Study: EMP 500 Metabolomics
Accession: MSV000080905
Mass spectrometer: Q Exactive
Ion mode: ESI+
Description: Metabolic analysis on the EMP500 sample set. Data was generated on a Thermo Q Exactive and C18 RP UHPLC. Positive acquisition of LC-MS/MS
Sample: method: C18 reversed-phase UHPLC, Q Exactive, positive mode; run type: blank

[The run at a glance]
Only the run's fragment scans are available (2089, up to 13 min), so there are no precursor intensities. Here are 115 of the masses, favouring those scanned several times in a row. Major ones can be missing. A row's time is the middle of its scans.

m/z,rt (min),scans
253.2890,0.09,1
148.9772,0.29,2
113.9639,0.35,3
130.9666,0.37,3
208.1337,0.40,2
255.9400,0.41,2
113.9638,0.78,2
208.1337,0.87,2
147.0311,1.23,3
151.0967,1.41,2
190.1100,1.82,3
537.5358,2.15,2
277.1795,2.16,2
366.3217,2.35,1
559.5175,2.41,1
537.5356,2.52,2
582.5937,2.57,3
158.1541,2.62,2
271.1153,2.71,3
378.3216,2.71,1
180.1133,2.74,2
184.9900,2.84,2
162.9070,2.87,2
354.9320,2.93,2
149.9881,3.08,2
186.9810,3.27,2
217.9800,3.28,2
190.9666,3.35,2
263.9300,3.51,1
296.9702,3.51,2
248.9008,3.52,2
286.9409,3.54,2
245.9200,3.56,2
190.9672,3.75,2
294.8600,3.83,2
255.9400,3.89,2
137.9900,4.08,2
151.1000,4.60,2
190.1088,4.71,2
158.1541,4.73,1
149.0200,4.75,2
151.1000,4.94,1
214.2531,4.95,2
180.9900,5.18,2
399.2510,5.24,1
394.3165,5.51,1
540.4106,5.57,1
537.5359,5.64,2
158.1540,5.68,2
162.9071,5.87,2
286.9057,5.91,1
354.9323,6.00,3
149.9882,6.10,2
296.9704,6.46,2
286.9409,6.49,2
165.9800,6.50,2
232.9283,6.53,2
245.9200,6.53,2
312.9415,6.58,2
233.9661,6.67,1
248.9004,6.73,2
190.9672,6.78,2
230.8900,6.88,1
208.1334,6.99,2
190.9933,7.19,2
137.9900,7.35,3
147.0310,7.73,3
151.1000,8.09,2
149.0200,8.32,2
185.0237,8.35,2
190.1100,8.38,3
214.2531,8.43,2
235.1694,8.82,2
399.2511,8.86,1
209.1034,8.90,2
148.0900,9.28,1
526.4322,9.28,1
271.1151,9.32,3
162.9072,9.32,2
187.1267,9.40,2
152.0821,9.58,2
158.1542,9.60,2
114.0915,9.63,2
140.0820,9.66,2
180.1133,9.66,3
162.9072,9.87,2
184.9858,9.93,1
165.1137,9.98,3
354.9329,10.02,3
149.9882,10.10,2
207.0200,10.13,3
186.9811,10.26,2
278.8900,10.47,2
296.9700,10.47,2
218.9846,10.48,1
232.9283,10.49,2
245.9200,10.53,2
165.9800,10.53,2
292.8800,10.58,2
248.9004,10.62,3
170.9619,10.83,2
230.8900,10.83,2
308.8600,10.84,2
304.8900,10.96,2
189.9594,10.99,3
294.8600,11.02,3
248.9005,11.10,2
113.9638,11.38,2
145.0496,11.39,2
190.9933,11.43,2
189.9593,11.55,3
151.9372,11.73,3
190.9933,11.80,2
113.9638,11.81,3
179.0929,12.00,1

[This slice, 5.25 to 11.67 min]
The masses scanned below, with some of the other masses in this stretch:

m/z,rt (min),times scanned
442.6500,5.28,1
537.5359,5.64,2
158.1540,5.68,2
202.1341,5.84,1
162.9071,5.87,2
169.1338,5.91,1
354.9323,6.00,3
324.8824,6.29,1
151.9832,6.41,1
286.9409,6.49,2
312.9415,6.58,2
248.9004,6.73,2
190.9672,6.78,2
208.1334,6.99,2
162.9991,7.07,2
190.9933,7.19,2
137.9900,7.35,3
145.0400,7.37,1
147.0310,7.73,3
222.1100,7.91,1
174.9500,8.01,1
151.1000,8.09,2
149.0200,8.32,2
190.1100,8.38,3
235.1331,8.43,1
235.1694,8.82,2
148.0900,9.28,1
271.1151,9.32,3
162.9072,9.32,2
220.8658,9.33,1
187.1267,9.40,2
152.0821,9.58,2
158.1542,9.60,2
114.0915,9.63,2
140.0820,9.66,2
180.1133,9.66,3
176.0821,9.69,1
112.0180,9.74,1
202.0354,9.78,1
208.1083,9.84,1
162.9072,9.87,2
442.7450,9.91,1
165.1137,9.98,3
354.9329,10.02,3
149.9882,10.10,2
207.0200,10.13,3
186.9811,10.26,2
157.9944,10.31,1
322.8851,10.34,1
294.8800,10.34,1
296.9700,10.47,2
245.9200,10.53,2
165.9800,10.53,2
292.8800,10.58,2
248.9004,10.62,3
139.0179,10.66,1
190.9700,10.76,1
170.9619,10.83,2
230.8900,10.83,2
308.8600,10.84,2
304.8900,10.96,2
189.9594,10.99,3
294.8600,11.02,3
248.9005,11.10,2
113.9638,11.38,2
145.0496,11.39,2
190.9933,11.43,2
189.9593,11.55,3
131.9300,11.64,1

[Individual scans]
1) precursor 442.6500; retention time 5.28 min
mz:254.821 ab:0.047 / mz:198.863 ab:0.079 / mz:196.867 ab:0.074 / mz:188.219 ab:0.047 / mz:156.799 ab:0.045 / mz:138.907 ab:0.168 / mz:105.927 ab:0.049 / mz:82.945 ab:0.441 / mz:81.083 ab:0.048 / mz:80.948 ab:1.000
Likely inorganic or metal-containing ion. Estimated probability 0.65.

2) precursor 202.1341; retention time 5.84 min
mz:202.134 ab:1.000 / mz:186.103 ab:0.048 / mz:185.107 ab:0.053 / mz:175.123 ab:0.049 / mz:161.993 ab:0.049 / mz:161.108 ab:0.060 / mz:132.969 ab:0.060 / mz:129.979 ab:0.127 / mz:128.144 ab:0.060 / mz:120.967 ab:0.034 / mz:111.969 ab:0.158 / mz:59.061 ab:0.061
Tentative composition C12H16N3+. This spectrum alone may not be enough to confirm it.

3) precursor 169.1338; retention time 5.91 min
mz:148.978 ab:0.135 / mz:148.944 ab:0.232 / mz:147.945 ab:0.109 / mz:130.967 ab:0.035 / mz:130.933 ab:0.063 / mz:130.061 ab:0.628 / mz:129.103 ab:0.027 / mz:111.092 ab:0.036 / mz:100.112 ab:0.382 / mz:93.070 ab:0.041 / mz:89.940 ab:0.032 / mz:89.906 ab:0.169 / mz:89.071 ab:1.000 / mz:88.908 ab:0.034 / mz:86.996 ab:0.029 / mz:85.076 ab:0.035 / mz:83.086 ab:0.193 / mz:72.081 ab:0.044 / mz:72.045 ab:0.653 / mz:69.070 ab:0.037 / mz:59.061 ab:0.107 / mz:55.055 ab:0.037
C9H17N2O+; most likely C9H16N2O as [M+H]+. No structure assigned. Estimated probability 0.75.
Peak assignments: 100.112 C6H14N+ (loss of C3H3NO) | 93.070 C7H9+ (loss of C2H8N2O) | 89.071 C3H9N2O+ (loss of C6H8) | 83.086 C6H11+ (loss of C3H6N2O) | 72.081 C4H10N+ (loss of C5H7NO) | 72.045 C3H6NO+ (loss of C6H11N) | 59.061 C2H7N2+

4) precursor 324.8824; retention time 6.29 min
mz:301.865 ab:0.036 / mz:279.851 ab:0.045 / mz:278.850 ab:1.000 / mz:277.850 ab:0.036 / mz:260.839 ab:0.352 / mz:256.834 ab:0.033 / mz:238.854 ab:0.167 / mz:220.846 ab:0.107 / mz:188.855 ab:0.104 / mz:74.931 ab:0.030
Likely inorganic or metal-containing ion. Estimated probability 0.80.

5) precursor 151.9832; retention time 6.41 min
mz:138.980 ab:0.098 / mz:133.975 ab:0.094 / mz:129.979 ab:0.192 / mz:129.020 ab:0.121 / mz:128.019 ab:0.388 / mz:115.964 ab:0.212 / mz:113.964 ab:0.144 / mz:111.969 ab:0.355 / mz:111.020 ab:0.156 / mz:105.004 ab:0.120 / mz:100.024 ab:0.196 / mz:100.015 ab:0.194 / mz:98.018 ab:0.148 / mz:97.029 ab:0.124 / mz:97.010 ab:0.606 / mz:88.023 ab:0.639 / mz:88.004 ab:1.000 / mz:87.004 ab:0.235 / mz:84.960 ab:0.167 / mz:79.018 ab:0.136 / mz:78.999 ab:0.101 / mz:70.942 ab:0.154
No formula scored well. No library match.

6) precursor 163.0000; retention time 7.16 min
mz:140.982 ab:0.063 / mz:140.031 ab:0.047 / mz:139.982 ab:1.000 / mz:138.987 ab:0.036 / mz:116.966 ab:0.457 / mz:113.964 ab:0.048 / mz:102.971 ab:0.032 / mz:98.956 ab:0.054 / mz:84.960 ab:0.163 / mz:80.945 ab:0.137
Likely inorganic or metal-containing ion. Estimated probability 0.80.

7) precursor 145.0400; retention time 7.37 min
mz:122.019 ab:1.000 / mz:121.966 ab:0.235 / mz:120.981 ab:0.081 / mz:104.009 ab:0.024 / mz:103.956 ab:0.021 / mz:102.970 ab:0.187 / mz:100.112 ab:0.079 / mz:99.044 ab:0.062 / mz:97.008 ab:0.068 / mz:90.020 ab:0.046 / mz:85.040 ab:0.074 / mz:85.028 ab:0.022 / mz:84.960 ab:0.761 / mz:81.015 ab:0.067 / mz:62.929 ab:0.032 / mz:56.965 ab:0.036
No formula scored well. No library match.

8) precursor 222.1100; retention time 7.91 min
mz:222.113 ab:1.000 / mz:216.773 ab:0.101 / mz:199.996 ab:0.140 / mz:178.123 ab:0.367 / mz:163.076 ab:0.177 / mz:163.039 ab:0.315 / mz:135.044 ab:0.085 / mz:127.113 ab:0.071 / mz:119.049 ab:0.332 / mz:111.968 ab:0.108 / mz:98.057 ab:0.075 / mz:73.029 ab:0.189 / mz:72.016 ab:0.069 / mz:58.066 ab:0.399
C12H16NO3+; most likely C12H15NO3 as [M+H]+. No structure assigned. Estimated probability 0.86.
Peak assignments: 222.113 precursor | 178.123 C11H16NO+ (loss of CO2) | 163.076 C10H11O2+ (loss of C2H5NO) | 163.039 C9H7O3+ (loss of C3H9N) | 135.044 C8H7O2+ (loss of C4H9NO) | 119.049 C8H7O+ | 73.029 C3H5O2+ | 58.066 C3H8N+

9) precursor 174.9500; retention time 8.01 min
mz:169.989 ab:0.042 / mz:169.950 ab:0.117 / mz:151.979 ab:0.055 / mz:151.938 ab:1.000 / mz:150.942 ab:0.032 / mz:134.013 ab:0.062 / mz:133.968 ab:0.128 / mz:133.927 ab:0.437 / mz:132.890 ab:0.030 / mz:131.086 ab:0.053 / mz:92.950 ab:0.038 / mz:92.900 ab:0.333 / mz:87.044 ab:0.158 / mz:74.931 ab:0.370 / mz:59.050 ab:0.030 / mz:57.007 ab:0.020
Likely inorganic or metal-containing ion. Estimated probability 0.80.

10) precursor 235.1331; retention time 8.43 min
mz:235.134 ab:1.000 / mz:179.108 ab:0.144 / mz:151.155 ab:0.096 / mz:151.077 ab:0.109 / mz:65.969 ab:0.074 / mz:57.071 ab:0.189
Tentative composition C14H19O3+. Estimated probability 0.53.
Peak assignments: 235.134 precursor | 179.108 C11H15O2+ (loss of C3H4O) | 151.077 C9H11O2+ (loss of C5H8O) | 57.071 C4H9+
Chance of each structure for C14H18O3 [M+H]+: (4-propanoylphenyl) 2,2-dimethylpropanoate, CCC(=O)c1ccc(OC(=O)C(C)(C)C)cc1, p=0.17 | not listed, p=0.83

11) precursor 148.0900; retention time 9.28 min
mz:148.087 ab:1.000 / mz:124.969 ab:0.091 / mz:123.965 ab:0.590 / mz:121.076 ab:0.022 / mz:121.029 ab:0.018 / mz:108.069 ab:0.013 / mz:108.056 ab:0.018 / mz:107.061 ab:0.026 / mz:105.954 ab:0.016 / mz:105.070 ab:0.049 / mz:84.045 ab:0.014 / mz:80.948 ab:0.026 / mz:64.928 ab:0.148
Likely inorganic or metal-containing ion. Estimated probability 0.80.

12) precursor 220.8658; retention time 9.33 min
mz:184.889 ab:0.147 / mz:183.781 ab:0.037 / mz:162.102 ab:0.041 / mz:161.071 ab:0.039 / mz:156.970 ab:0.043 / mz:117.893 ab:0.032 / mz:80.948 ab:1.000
Likely inorganic or metal-containing ion. Estimated probability 0.80.

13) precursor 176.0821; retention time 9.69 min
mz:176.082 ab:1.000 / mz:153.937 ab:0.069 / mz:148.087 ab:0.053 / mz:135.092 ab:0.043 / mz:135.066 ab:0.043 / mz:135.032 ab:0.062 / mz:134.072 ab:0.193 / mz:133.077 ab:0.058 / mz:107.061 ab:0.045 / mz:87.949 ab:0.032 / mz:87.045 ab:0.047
C9H10N3O+; most likely C9H9N3O as [M+H]+. No structure assigned. Estimated probability 0.71.
Peak assignments: 176.082 precursor | 148.087 C8H10N3+ (loss of CO) | 134.072 C7H8N3+ (loss of C2H2O) | 133.077 C8H9N2+ (loss of HNCO) | 107.061 C6H7N2+ (loss of C3H3NO)

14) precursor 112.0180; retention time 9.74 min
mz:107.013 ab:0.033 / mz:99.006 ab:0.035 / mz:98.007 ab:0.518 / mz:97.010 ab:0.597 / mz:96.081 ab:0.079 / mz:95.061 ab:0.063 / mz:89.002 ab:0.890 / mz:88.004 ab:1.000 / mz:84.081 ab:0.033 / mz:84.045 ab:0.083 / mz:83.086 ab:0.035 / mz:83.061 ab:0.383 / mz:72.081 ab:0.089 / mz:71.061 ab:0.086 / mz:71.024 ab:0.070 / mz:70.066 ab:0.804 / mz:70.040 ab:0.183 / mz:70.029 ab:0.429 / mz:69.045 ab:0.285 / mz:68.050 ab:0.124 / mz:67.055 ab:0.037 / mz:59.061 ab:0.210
No formula scored well. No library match.

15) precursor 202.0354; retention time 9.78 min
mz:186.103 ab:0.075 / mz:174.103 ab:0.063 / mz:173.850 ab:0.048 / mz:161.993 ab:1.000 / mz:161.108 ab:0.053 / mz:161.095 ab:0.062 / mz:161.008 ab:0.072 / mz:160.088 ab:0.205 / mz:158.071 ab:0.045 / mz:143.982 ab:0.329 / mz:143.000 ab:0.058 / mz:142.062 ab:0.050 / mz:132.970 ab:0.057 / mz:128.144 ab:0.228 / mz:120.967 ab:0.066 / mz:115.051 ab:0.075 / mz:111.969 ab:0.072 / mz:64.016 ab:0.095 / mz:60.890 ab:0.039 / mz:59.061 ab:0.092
No formula scored well. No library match.

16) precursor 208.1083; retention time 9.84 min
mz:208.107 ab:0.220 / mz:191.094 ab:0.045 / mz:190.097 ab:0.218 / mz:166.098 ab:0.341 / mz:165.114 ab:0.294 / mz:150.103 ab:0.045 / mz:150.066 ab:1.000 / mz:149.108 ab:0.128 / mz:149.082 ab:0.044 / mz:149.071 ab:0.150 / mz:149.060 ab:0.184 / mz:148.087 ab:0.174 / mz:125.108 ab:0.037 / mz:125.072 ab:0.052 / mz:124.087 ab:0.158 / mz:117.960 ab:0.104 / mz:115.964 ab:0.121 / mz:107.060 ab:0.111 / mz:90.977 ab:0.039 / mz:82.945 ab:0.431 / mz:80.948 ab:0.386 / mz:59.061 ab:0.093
C10H14N3O2+; most likely C10H13N3O2 as [M+H]+. No structure assigned. Estimated probability 0.73.
Peak assignments: 208.107 precursor | 190.097 C10H12N3O+ (loss of H2O) | 166.098 C8H12N3O+ (loss of C2H2O) | 150.103 C8H12N3+ (loss of C2H2O2) | 150.066 C7H8N3O+ (loss of C3H6O) | 149.108 C9H13N2+ (loss of CHNO2) | 149.071 C8H9N2O+ (loss of C2H5NO) | 149.060 C9H9O2+ (loss of CH5N3) | 148.087 C8H10N3+ (loss of C2H4O2) | 125.072 C6H9N2O+ (loss of C4H5NO) | 124.087 C6H10N3+ (loss of C4H4O2) | 107.060 C6H7N2+ | 59.061 C2H7N2+

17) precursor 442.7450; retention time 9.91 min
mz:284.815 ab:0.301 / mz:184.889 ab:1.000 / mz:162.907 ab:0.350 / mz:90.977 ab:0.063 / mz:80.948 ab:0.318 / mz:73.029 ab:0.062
Likely inorganic or metal-containing ion. Estimated probability 0.80.

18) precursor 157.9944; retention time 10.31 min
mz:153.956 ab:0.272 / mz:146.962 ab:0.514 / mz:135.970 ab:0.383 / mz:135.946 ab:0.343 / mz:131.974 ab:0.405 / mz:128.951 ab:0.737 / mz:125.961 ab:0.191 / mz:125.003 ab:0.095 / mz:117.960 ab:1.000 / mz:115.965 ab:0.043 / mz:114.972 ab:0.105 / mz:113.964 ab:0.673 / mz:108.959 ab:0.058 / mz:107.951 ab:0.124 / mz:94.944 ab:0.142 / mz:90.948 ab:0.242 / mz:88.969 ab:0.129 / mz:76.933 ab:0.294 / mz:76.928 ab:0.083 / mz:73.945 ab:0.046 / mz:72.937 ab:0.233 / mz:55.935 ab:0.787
Likely inorganic or metal-containing ion. Estimated probability 0.80.

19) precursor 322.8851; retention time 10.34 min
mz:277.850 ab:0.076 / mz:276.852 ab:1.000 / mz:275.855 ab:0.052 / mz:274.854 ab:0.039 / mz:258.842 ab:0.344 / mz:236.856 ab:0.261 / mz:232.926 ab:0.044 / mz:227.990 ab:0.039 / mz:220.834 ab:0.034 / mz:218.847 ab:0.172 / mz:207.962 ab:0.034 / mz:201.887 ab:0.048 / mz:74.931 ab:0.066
Likely inorganic or metal-containing ion. Estimated probability 0.80.

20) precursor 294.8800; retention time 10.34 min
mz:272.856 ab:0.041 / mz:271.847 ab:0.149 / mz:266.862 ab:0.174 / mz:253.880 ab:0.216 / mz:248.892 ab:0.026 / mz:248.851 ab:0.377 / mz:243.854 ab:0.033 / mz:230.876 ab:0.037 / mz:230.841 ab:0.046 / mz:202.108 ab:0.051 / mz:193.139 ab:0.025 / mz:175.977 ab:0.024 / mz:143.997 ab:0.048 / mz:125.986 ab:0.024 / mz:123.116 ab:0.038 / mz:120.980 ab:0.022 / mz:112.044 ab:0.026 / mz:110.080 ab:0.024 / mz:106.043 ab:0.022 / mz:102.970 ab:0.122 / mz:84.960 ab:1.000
Likely inorganic or metal-containing ion. Estimated probability 0.80.

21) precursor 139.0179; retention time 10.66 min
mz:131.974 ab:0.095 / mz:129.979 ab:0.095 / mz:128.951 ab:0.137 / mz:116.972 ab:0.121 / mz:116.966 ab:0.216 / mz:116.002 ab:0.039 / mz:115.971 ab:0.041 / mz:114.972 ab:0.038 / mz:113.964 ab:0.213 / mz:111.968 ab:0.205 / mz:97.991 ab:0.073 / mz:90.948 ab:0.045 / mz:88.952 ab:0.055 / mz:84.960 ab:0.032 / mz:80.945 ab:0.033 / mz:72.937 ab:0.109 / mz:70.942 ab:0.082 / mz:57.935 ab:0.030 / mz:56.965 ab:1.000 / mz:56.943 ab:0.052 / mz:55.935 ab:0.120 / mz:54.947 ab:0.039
Likely inorganic or metal-containing ion. Estimated probability 0.80.

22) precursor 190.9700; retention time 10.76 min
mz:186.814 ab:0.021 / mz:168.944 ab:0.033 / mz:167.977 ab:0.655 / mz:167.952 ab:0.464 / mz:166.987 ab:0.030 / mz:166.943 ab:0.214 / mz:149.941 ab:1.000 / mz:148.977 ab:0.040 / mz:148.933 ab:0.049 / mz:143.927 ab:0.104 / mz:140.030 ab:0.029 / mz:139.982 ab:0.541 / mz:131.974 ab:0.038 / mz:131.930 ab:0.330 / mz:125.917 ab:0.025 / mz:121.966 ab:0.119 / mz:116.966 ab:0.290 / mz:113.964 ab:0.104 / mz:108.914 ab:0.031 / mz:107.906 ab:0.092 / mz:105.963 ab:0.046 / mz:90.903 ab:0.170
Likely inorganic or metal-containing ion. Estimated probability 0.80.

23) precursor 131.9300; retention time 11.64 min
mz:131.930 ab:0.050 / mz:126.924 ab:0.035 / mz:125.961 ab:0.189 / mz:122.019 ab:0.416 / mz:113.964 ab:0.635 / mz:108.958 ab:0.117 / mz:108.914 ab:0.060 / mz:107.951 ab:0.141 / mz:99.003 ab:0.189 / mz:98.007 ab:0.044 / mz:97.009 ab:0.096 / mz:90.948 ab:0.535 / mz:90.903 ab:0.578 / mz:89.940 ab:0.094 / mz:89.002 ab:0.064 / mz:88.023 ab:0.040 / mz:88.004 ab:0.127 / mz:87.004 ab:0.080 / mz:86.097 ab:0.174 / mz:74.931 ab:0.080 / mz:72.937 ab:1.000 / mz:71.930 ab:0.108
Probably not a sample metabolite as such: iron adduct ion, FeC2H3NCl+. Estimated probability 0.97.

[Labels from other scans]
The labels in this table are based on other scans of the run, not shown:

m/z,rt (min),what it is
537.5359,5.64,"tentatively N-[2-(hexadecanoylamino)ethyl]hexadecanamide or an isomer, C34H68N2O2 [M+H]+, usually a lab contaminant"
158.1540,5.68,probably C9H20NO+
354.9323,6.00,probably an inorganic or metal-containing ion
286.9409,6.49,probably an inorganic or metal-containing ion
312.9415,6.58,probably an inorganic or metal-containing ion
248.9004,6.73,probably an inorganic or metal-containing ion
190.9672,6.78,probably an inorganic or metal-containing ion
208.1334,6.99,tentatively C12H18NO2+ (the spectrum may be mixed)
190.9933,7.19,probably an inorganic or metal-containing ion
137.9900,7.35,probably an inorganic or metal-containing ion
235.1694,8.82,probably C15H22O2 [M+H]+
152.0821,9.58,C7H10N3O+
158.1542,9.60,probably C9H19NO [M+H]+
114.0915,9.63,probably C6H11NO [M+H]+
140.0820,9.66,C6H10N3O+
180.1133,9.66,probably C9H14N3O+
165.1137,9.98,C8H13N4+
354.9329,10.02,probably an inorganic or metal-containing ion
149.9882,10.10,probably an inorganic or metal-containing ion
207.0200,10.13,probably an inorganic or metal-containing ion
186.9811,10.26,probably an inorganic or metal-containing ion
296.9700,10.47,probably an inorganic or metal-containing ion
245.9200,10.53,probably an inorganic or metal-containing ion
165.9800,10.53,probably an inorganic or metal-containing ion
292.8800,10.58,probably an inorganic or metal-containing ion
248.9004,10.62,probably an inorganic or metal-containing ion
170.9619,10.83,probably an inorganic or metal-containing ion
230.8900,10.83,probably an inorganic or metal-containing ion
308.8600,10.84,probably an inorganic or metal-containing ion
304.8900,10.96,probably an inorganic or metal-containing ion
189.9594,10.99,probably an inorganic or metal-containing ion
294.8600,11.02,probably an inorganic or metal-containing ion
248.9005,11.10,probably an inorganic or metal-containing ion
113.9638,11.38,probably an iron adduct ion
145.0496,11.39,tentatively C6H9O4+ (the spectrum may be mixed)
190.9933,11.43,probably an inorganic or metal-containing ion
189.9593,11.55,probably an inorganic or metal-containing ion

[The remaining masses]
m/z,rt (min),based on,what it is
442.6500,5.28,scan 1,probably an inorganic or metal-containing ion
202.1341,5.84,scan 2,tentatively C12H16N3+
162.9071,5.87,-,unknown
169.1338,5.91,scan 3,probably C9H16N2O [M+H]+
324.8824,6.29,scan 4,probably an inorganic or metal-containing ion
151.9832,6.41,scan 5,unknown
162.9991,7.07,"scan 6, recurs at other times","probably an inorganic or metal-containing ion (perhaps background, or a peak's tail)"
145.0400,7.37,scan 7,unknown
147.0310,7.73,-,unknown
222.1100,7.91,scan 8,probably C12H15NO3 [M+H]+
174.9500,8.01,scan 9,probably an inorganic or metal-containing ion
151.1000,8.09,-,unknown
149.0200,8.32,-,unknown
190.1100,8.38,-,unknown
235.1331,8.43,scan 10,tentatively C14H19O3+
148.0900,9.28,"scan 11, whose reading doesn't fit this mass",unknown
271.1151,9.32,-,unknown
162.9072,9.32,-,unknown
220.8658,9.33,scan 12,probably an inorganic or metal-containing ion
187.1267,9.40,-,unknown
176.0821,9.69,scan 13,probably C9H9N3O [M+H]+
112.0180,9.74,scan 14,unknown
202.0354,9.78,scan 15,unknown
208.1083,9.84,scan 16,probably C10H13N3O2 [M+H]+
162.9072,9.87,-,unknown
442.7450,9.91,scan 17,probably an inorganic or metal-containing ion
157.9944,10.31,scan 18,probably an inorganic or metal-containing ion
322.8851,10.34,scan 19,probably an inorganic or metal-containing ion
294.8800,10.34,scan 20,probably an inorganic or metal-containing ion
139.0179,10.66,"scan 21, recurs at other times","probably an inorganic or metal-containing ion (perhaps background, or a peak's tail)"
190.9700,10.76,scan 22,probably an inorganic or metal-containing ion
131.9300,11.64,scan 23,probably an iron adduct ion